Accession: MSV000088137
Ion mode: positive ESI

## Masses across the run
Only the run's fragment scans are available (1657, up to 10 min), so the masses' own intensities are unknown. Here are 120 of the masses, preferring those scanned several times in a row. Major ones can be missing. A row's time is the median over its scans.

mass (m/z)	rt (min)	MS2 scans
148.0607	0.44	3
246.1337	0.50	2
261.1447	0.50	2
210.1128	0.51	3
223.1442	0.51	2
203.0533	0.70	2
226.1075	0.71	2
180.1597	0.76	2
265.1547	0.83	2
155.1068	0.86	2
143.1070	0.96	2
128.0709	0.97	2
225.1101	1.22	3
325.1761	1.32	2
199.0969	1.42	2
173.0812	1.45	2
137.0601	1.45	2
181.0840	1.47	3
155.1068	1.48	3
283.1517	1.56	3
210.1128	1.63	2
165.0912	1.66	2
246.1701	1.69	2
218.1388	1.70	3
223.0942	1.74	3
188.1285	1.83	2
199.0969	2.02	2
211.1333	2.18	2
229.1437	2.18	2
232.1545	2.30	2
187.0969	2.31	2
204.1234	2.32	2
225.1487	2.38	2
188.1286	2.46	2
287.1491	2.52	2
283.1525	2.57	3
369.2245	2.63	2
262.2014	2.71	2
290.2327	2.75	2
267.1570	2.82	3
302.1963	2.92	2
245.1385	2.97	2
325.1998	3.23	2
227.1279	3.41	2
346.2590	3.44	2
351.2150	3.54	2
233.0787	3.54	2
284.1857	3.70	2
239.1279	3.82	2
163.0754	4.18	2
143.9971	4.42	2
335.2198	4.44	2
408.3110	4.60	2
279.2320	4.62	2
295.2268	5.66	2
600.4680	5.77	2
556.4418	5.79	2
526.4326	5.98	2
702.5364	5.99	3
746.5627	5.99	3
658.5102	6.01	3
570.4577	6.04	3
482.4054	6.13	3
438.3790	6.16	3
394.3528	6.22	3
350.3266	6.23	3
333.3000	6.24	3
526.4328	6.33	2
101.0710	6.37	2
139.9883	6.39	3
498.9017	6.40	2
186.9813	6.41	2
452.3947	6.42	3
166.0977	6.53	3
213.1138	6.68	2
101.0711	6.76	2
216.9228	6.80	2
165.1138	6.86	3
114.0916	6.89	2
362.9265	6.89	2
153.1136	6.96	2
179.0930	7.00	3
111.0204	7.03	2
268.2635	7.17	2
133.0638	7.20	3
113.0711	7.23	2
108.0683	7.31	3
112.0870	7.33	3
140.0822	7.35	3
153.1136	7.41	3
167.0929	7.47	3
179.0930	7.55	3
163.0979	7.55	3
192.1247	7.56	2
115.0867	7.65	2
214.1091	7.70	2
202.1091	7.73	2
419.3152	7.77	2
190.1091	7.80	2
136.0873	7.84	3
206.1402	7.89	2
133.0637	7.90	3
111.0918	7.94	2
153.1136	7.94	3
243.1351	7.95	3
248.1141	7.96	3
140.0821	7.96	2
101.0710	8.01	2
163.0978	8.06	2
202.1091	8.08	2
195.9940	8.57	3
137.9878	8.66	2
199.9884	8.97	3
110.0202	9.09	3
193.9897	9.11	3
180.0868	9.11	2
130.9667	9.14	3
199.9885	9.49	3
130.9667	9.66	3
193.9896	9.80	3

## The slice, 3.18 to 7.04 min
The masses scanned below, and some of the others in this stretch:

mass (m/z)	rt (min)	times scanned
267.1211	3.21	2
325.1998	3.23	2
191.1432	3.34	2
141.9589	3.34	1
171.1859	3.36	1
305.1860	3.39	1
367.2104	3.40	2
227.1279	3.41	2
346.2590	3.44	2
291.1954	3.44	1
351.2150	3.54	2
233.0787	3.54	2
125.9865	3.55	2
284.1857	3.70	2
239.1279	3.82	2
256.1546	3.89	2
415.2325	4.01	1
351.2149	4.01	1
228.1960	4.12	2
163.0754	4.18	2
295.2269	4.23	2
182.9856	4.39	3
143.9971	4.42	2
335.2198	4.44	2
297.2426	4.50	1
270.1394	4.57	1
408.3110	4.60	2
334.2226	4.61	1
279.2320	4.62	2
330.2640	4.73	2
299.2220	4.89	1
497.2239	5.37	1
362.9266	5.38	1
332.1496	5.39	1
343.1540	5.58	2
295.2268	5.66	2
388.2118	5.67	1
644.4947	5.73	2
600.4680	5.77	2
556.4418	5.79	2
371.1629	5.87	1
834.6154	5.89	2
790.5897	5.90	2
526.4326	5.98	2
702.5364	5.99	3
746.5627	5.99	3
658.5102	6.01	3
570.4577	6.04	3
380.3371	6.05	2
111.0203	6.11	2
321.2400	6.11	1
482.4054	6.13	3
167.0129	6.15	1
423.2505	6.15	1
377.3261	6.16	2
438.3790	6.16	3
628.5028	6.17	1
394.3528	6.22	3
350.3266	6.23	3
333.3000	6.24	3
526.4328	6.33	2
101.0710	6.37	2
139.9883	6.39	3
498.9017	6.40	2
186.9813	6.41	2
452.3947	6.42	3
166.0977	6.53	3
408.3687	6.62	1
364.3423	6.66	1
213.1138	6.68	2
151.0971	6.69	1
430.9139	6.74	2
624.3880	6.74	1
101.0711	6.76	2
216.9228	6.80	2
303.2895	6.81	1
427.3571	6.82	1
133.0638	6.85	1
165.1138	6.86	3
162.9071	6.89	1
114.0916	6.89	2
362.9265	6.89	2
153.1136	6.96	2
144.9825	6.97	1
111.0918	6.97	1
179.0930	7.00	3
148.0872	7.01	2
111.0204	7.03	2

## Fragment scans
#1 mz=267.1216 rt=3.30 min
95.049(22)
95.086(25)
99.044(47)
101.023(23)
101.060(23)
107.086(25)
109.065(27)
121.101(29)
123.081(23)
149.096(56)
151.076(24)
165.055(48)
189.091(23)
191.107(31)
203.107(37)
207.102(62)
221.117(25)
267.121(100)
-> Tentative composition C12H20NaO5+. A better scan would help confirm this.
Peak formulas, by exact mass: 267.121: precursor; 207.102: C12H15O3+; 191.107: C12H15O2+; 189.091: C12H13O2+; 165.055: C9H9O3+; 151.076: C9H11O2+; 149.096: C10H13O+; 123.081: C8H11O+; 121.101: C9H13+; 109.065: C7H9O+; 107.086: C8H11+; 101.060: C5H9O2+; 101.023: C4H5O3+; 99.044: C5H7O2+; 95.086: C7H11+; 95.049: C6H7O+

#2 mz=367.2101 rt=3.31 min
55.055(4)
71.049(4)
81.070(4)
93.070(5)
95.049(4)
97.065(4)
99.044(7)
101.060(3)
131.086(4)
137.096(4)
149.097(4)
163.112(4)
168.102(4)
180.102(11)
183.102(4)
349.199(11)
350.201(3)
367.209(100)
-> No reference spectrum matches. Formula: undetermined. Mass differences fit H2O to 349.199. By mass alone: 163.112 C11H15O+, 149.097 C10H13O+, 137.096 C9H13O+, 131.086 C10H11+, 101.060 C5H9O2+, 99.044 C5H7O2+, 97.065 C6H9O+, 95.049 C6H7O+, 93.070 C7H9+, 81.070 C6H9+, 71.049 C4H7O+, 55.055 C4H7+.

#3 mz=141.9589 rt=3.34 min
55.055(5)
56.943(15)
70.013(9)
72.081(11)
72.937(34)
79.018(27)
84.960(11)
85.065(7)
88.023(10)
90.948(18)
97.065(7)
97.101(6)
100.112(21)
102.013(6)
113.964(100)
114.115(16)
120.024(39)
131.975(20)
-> Reads as iron adduct ion (FeC3H4NO2+).

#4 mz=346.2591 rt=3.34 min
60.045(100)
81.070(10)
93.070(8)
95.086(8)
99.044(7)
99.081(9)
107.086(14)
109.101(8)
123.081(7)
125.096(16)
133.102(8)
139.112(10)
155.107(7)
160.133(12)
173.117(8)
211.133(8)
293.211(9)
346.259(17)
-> Tentative composition C18H36NO5+. A better scan would help confirm this.
Peak formulas, by exact mass: 346.259: precursor; 293.211: C18H29O3+; 173.117: C9H17O3+; 160.133: C8H18NO2+; 155.107: C9H15O2+; 139.112: C9H15O+; 133.102: C10H13+; 125.096: C8H13O+; 123.081: C8H11O+; 109.101: C8H13+; 107.086: C8H11+; 99.081: C6H11O+; 99.044: C5H7O2+; 95.086: C7H11+; 93.070: C7H9+; 81.070: C6H9+; 60.045: C2H6NO+

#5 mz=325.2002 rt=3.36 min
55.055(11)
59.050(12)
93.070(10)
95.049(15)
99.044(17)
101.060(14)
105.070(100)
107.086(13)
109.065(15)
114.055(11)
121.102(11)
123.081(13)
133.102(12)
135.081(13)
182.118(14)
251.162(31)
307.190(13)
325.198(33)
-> Tentative composition C18H29O5+. A better scan would help confirm this.
Peak formulas, by exact mass: 325.198: precursor; 307.190: C18H27O4+; 135.081: C9H11O+; 133.102: C10H13+; 123.081: C8H11O+; 121.102: C9H13+; 109.065: C7H9O+; 107.086: C8H11+; 105.070: C8H9+; 101.060: C5H9O2+; 99.044: C5H7O2+; 95.049: C6H7O+; 93.070: C7H9+; 59.050: C3H7O+; 55.055: C4H7+

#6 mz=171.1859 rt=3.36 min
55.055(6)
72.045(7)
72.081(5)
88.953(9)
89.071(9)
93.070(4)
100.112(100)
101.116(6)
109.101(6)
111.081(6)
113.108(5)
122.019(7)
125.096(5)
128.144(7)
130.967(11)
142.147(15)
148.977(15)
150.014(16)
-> C10H23N2+; most likely C10H22N2 as [M+H]+. No structure assigned. A better scan would help confirm this.
Peak formulas, by exact mass: 128.144: C8H18N+; 113.108: C6H13N2+; 100.112: C6H14N+; 93.070: C7H9+; 72.081: C4H10N+; 55.055: C4H7+

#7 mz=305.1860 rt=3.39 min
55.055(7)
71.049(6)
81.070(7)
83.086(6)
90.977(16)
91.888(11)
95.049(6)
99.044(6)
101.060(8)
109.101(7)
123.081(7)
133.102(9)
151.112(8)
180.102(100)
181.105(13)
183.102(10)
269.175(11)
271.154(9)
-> Tentative composition C17H25N2O3+.
Peak formulas, by exact mass: 183.102: C10H15O3+; 180.102: C10H14NO2+; 151.112: C10H15O+; 133.102: C10H13+; 123.081: C8H11O+; 109.101: C8H13+; 101.060: C5H9O2+; 99.044: C5H7O2+; 95.049: C6H7O+; 83.086: C6H11+; 81.070: C6H9+; 71.049: C4H7O+; 55.055: C4H7+

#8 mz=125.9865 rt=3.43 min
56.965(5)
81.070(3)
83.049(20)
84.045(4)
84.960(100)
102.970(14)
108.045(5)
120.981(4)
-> Reads as calcium adduct ion (CaC3H4NO2+).

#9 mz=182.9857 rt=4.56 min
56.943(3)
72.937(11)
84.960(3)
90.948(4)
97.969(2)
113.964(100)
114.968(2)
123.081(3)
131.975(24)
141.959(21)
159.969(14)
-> Likely inorganic or metal-containing ion.

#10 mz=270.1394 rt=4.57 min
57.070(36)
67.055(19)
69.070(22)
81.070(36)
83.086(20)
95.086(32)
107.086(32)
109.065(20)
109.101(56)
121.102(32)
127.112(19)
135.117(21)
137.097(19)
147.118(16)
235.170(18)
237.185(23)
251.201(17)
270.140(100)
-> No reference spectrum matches. Formula: undetermined. By mass alone: 69.070 C5H9+, 67.055 C5H7+, 57.070 C4H9+.

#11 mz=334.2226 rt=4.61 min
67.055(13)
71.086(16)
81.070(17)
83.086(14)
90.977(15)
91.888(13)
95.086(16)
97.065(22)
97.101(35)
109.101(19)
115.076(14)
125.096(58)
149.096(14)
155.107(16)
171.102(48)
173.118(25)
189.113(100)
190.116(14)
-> C16H32NO6+; most likely C16H28O6 as [M+NH4]+. No structure assigned.
Candidates for C16H28O6 [M+NH4]+, with the chance of each: O=C(O)CCCCCC1COOC2(CCCCCC2)OOC1: 0.06; 9-(hexanoyloxymethoxy)-9-oxononanoic acid, CCCCCC(=O)OCOC(=O)CCCCCCCC(=O)O: 0.05; not listed: 0.89
Peak formulas, by exact mass: 189.113: C9H17O4+; 173.118: C9H17O3+; 171.102: C9H15O3+; 155.107: C9H15O2+; 149.096: C10H13O+; 125.096: C8H13O+; 115.076: C6H11O2+; 109.101: C8H13+; 97.101: C7H13+; 97.065: C6H9O+; 95.086: C7H11+; 83.086: C6H11+; 81.070: C6H9+; 71.086: C5H11+; 67.055: C5H7+

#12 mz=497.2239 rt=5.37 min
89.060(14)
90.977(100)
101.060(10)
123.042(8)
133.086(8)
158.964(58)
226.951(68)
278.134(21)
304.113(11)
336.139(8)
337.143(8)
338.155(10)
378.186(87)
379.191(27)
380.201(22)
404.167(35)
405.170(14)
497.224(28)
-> Tentative composition C31H30FN2O3+. A better scan would help confirm this.

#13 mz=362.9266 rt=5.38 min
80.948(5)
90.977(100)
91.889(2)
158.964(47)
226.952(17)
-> Likely salt cluster ion.

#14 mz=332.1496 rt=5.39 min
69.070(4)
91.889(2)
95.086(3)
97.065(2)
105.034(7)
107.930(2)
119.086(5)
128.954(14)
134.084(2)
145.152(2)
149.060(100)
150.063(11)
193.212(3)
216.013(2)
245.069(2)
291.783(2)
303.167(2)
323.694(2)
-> C18H22NO5+; most likely C18H18O5 as [M+NH4]+. No structure assigned. A better scan would help confirm this.
Candidates for C18H18O5 [M+NH4]+, with the chance of each: Diethylene glycol dibenzoate, O=C(OCCOCCOC(=O)c1ccccc1)c1ccccc1: 0.13; 1-(1-benzoyloxyethoxy)ethyl benzoate, CC(OC(=O)c1ccccc1)OC(C)OC(=O)c1ccccc1: 0.04; not listed: 0.83
Peak formulas, by exact mass: 149.060: C9H9O2+; 119.086: C9H11+; 105.034: C7H5O+

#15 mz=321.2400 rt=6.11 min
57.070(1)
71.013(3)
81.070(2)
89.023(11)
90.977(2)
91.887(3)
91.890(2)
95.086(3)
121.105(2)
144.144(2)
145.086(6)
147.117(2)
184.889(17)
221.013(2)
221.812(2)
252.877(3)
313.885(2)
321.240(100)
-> Tentative composition C18H34NaO3+. A better scan would help confirm this.
Peak formulas, by exact mass: 321.240: precursor; 147.117: C11H15+; 145.086: C7H13O3+; 95.086: C7H11+; 89.023: C3H5O3+; 81.070: C6H9+; 71.013: C3H3O2+; 57.070: C4H9+

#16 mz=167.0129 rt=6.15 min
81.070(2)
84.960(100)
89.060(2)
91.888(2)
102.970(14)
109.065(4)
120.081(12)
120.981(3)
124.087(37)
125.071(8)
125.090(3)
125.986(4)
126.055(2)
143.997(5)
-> Reads as calcium adduct ion (CaC5H7N2O2+).

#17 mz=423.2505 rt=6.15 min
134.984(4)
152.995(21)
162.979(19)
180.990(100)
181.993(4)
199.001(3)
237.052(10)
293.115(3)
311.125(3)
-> Tentatively dibutyl 2-dibutoxyphosphorylbutanedioate, CCCCOC(=O)CC(C(=O)OCCCC)P(=O)(OCCCC)OCCCC (C20H39O7P, [M+H]+). Likely class: Organic phosphonic acids and derivatives.
Candidates for C20H39O7P [M+H]+, with the chance of each: dibutyl 2-dibutoxyphosphorylbutanedioate, CCCCOC(=O)CC(C(=O)OCCCC)P(=O)(OCCCC)OCCCC: 0.64; not listed: 0.36
Peak formulas, by exact mass: 237.052: C8H14O6P+; 180.990: C4H6O6P+; 162.979: C4H4O5P+; 152.995: C3H6O5P+; 134.984: C3H4O4P+

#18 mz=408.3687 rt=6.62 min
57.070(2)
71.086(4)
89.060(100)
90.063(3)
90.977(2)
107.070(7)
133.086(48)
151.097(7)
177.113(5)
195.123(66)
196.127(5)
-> Tentatively 2-[2-[2-(2-tetradecoxyethoxy)ethoxy]ethoxy]ethanol, CCCCCCCCCCCCCCOCCOCCOCCOCCO or a related isomer (C22H46O5, [M+NH4]+). Likely class: Organooxygen compounds.
Peak formulas, by exact mass: 195.123: C8H19O5+; 151.097: C6H15O4+; 107.070: C4H11O3+

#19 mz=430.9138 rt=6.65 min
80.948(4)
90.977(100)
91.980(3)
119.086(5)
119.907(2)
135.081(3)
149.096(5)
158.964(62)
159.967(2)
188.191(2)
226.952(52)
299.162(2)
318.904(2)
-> Likely salt cluster ion.

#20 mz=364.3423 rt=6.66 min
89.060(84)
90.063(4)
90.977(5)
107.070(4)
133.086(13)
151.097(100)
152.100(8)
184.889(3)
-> Tentatively 2-[2-(2-tetradecoxyethoxy)ethoxy]ethanol, CCCCCCCCCCCCCCOCCOCCOCCO or a related isomer (C20H42O4, [M+NH4]+). Likely class: Organooxygen compounds.
Peak formulas, by exact mass: 151.097: C6H15O4+; 107.070: C4H11O3+

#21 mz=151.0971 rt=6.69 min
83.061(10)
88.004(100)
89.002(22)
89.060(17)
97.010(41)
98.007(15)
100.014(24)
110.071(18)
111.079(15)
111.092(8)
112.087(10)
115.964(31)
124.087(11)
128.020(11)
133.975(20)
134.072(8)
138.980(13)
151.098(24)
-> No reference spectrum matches. Formula: undetermined. Mass differences fit HCN to 124.087. By mass alone: 134.072 C7H8N3+, 124.087 C6H10N3+, 112.087 C5H10N3+, 110.071 C5H8N3+, 89.060 C4H9O2+, 83.061 C4H7N2+. Possible markers: 110.071 (histidine immonium), 89.060 (polyethylene glycol unit).

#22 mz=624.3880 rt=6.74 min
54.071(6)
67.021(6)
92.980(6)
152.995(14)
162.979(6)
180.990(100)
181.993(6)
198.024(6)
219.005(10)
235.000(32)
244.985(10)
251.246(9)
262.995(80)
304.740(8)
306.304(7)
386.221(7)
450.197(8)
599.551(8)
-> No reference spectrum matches. Candidate ion formulas, none certain: C30H59NO10P+, score 0.62. Top candidate: [M+H]+ of C30H58NO10P. If C30H59NO10P+: peaks explained: 262.995 C8H8O8P+, 244.985 C8H6O7P+, 235.000 C7H8O7P+, 219.005 C7H8O6P+, 180.990 C4H6O6P+, 162.979 C4H4O5P+, 152.995 C3H6O5P+.

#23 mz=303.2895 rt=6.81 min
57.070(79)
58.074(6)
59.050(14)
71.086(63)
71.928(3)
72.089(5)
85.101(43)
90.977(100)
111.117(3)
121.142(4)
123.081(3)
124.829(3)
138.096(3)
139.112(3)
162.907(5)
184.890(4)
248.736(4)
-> The ion is C18H39O3+. Likely class: Organooxygen compounds.
Peak formulas, by exact mass: 85.101: C6H13+; 71.086: C5H11+; 59.050: C3H7O+; 57.070: C4H9+

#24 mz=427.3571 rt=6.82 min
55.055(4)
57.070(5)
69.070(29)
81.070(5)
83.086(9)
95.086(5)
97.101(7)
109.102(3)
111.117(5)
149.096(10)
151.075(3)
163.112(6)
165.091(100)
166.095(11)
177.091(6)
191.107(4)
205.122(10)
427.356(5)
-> C29H47O2+; most likely C29H46O2 as [M+H]+. No structure assigned.
Candidates for C29H46O2 [M+H]+, with the chance of each: CC(C)=CCCC(C)=CCCC(C)CCCC1(C)CCc2c(C)c(O)c(C)c(C)c2O1: 0.49; not listed: 0.51
Peak formulas, by exact mass: 427.356: precursor; 205.122: C13H17O2+; 177.091: C11H13O2+; 165.091: C10H13O2+; 163.112: C11H15O+; 149.096: C10H13O+; 111.117: C8H15+; 97.101: C7H13+; 95.086: C7H11+; 83.086: C6H11+; 81.070: C6H9+; 69.070: C5H9+; 57.070: C4H9+

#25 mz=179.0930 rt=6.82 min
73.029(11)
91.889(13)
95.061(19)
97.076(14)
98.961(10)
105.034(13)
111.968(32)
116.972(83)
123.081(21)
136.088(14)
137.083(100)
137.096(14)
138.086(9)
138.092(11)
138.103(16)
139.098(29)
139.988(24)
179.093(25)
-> Tentative composition C8H11N4O+.

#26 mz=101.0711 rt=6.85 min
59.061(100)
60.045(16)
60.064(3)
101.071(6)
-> C4H9N2O+; most likely C4H8N2O as [M+H]+. No structure assigned.
Candidates for C4H8N2O [M+H]+, with the chance of each: N-(1-aminoethylidene)acetamide, CC(=O)N=C(C)N: 0.20; N-(methyliminomethyl)acetamide, CN=CNC(C)=O: 0.05; not listed: 0.75
Peak formulas, by exact mass: 101.071: precursor; 60.045: C2H6NO+; 59.061: C2H7N2+

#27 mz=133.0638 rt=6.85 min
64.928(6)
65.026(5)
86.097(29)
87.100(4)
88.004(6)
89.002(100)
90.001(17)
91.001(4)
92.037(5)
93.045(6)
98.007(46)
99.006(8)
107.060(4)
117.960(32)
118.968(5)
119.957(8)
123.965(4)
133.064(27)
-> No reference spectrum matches. Formula: undetermined. By mass alone: 93.045 C5H5N2+, 86.097 C5H12N+. Possible markers: 86.097 (leucine or isoleucine immonium).

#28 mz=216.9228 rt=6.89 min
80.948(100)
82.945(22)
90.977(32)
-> Reads as salt cluster ion (C2O2ClF3Na3+).

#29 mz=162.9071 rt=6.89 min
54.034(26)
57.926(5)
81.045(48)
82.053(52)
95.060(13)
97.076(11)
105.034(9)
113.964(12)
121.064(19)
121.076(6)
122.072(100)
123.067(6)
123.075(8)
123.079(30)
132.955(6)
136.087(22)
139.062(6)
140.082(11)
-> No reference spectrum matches. Formula: undetermined.

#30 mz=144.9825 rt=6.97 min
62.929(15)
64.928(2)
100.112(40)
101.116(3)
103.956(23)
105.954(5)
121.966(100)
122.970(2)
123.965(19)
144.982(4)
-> Likely inorganic or metal-containing ion.

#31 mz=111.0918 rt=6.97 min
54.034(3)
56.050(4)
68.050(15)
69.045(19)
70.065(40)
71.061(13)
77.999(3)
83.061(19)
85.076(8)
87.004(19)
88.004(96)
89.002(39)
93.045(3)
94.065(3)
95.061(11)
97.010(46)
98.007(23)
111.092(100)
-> The ion is C6H11N2+.

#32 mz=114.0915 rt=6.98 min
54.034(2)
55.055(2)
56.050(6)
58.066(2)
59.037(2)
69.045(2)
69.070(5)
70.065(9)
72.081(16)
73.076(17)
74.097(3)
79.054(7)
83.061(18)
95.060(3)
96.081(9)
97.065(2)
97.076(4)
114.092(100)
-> C6H12NO+; most likely C6H11NO as [M+H]+. No structure assigned.
Peak formulas, by exact mass: 114.092: precursor; 97.065: C6H9O+; 96.081: C6H10N+; 79.054: C6H7+; 72.081: C4H10N+; 70.065: C4H8N+; 69.070: C5H9+; 58.066: C3H8N+; 56.050: C3H6N+; 55.055: C4H7+; 54.034: C3H4N+

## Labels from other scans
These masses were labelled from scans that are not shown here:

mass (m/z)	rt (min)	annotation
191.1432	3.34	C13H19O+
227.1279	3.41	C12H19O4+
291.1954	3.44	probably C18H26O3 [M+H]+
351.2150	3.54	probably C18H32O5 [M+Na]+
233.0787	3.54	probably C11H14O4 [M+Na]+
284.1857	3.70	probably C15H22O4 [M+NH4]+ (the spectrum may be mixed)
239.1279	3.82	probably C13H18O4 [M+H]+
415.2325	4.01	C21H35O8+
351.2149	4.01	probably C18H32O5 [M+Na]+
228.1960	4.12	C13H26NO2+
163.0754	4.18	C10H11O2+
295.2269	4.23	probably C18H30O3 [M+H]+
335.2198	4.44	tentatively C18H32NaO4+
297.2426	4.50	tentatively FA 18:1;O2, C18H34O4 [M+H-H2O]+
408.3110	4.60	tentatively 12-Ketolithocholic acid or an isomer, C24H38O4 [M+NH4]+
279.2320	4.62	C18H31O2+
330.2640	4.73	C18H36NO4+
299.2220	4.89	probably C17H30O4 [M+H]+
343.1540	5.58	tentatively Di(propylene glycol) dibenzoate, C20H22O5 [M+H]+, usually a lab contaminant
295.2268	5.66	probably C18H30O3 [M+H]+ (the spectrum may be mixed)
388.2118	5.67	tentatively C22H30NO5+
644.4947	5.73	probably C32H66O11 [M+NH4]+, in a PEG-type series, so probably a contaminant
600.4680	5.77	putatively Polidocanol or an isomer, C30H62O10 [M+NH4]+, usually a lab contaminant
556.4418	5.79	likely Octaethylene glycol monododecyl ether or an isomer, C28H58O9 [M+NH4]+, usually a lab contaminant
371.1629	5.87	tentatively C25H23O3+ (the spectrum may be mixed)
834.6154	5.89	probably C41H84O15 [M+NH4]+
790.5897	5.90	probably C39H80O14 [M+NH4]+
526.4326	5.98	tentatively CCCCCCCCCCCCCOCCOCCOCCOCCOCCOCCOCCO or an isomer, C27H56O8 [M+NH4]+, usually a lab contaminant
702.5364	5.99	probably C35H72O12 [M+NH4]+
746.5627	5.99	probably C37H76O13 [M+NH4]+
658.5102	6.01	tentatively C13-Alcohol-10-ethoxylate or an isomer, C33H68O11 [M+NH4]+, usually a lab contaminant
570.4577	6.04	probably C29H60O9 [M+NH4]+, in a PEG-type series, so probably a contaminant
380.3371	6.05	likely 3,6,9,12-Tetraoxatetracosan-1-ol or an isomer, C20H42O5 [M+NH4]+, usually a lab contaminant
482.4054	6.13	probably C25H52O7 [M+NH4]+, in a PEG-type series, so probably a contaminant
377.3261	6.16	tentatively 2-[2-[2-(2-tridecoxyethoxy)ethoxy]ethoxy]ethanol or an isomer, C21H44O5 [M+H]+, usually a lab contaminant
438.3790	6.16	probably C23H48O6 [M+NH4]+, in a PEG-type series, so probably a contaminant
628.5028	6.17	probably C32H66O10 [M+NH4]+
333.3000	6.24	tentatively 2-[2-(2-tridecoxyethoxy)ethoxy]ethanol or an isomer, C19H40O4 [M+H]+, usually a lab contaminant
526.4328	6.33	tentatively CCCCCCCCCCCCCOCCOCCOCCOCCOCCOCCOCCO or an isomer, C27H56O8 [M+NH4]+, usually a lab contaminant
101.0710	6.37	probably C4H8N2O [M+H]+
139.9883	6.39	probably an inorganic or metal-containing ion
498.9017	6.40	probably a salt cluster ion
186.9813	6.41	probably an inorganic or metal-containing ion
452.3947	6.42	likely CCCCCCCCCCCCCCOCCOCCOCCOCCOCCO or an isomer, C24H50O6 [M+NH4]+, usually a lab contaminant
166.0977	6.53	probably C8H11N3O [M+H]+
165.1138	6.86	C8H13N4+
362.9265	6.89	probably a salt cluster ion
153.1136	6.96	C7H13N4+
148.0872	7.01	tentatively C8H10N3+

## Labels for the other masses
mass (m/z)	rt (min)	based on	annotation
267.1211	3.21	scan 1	tentatively C12H20NaO5+
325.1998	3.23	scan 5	tentatively C18H29O5+
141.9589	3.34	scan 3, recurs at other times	probably an iron adduct ion (perhaps background, or a peak's tail)
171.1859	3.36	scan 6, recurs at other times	probably C10H22N2 [M+H]+ (perhaps background, or a peak's tail)
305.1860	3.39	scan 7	tentatively C17H25N2O3+
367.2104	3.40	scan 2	unknown
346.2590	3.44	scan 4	tentatively C18H36NO5+
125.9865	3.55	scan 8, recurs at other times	probably a calcium adduct ion (perhaps background, or a peak's tail)
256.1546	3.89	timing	probably [M+NH4]+ of the molecule that gives 239.1279 (C13H18O4)
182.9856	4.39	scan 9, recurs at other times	probably an inorganic or metal-containing ion (perhaps background, or a peak's tail)
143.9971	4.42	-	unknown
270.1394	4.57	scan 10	unknown
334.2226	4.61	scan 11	probably C16H28O6 [M+NH4]+
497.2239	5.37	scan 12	tentatively C31H30FN2O3+
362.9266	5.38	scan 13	probably a salt cluster ion
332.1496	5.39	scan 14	probably C18H18O5 [M+NH4]+
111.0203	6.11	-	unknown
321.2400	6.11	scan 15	tentatively C18H34NaO3+
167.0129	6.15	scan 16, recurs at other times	probably a calcium adduct ion (perhaps background, or a peak's tail)
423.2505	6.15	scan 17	tentatively dibutyl 2-dibutoxyphosphorylbutanedioate, C20H39O7P [M+H]+, usually a lab contaminant
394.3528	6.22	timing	probably [M+NH4]+ of the molecule that gives 377.3261 (C21H44O5), usually a lab contaminant
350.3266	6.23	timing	probably [M+NH4]+ of the molecule that gives 333.3000 (tentatively 2-[2-(2-tridecoxyethoxy)ethoxy]ethanol or an isomer), usually a lab contaminant
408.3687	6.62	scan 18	tentatively 2-[2-[2-(2-tetradecoxyethoxy)ethoxy]ethoxy]ethanol or an isomer, C22H46O5 [M+NH4]+, usually a lab contaminant
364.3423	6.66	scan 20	tentatively 2-[2-(2-tetradecoxyethoxy)ethoxy]ethanol or an isomer, C20H42O4 [M+NH4]+, usually a lab contaminant
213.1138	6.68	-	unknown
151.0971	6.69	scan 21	unknown
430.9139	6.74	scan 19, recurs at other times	probably a salt cluster ion (perhaps background, or a peak's tail)
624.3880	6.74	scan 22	unknown
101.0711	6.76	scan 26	probably C4H8N2O [M+H]+
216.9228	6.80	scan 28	probably a salt cluster ion
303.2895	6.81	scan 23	C18H39O3+
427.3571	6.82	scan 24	probably C29H46O2 [M+H]+
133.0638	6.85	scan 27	unknown
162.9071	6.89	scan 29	unknown
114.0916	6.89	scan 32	probably C6H11NO [M+H]+
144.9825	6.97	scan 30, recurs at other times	probably an inorganic or metal-containing ion (perhaps background, or a peak's tail)
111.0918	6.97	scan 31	probably C6H11N2+
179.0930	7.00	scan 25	tentatively C8H11N4O+
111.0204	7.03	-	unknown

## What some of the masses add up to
- At 3.82 min, 2 masses probably come from one molecule, C13H18O4: 239.1279 [M+H]+ and 256.1546 [M+NH4]+.
- At 6.16 min, 2 masses probably come from one molecule, tentatively 2-[2-[2-(2-tridecoxyethoxy)ethoxy]ethoxy]ethanol or an isomer (C21H44O5), usually a lab contaminant: 377.3261 [M+H]+ and 394.3528 [M+NH4]+.
- At 6.24 min, 2 masses probably come from one molecule, tentatively 2-[2-(2-tridecoxyethoxy)ethoxy]ethanol or an isomer (C19H40O4), usually a lab contaminant: 333.3000 [M+H]+ and 350.3266 [M+NH4]+.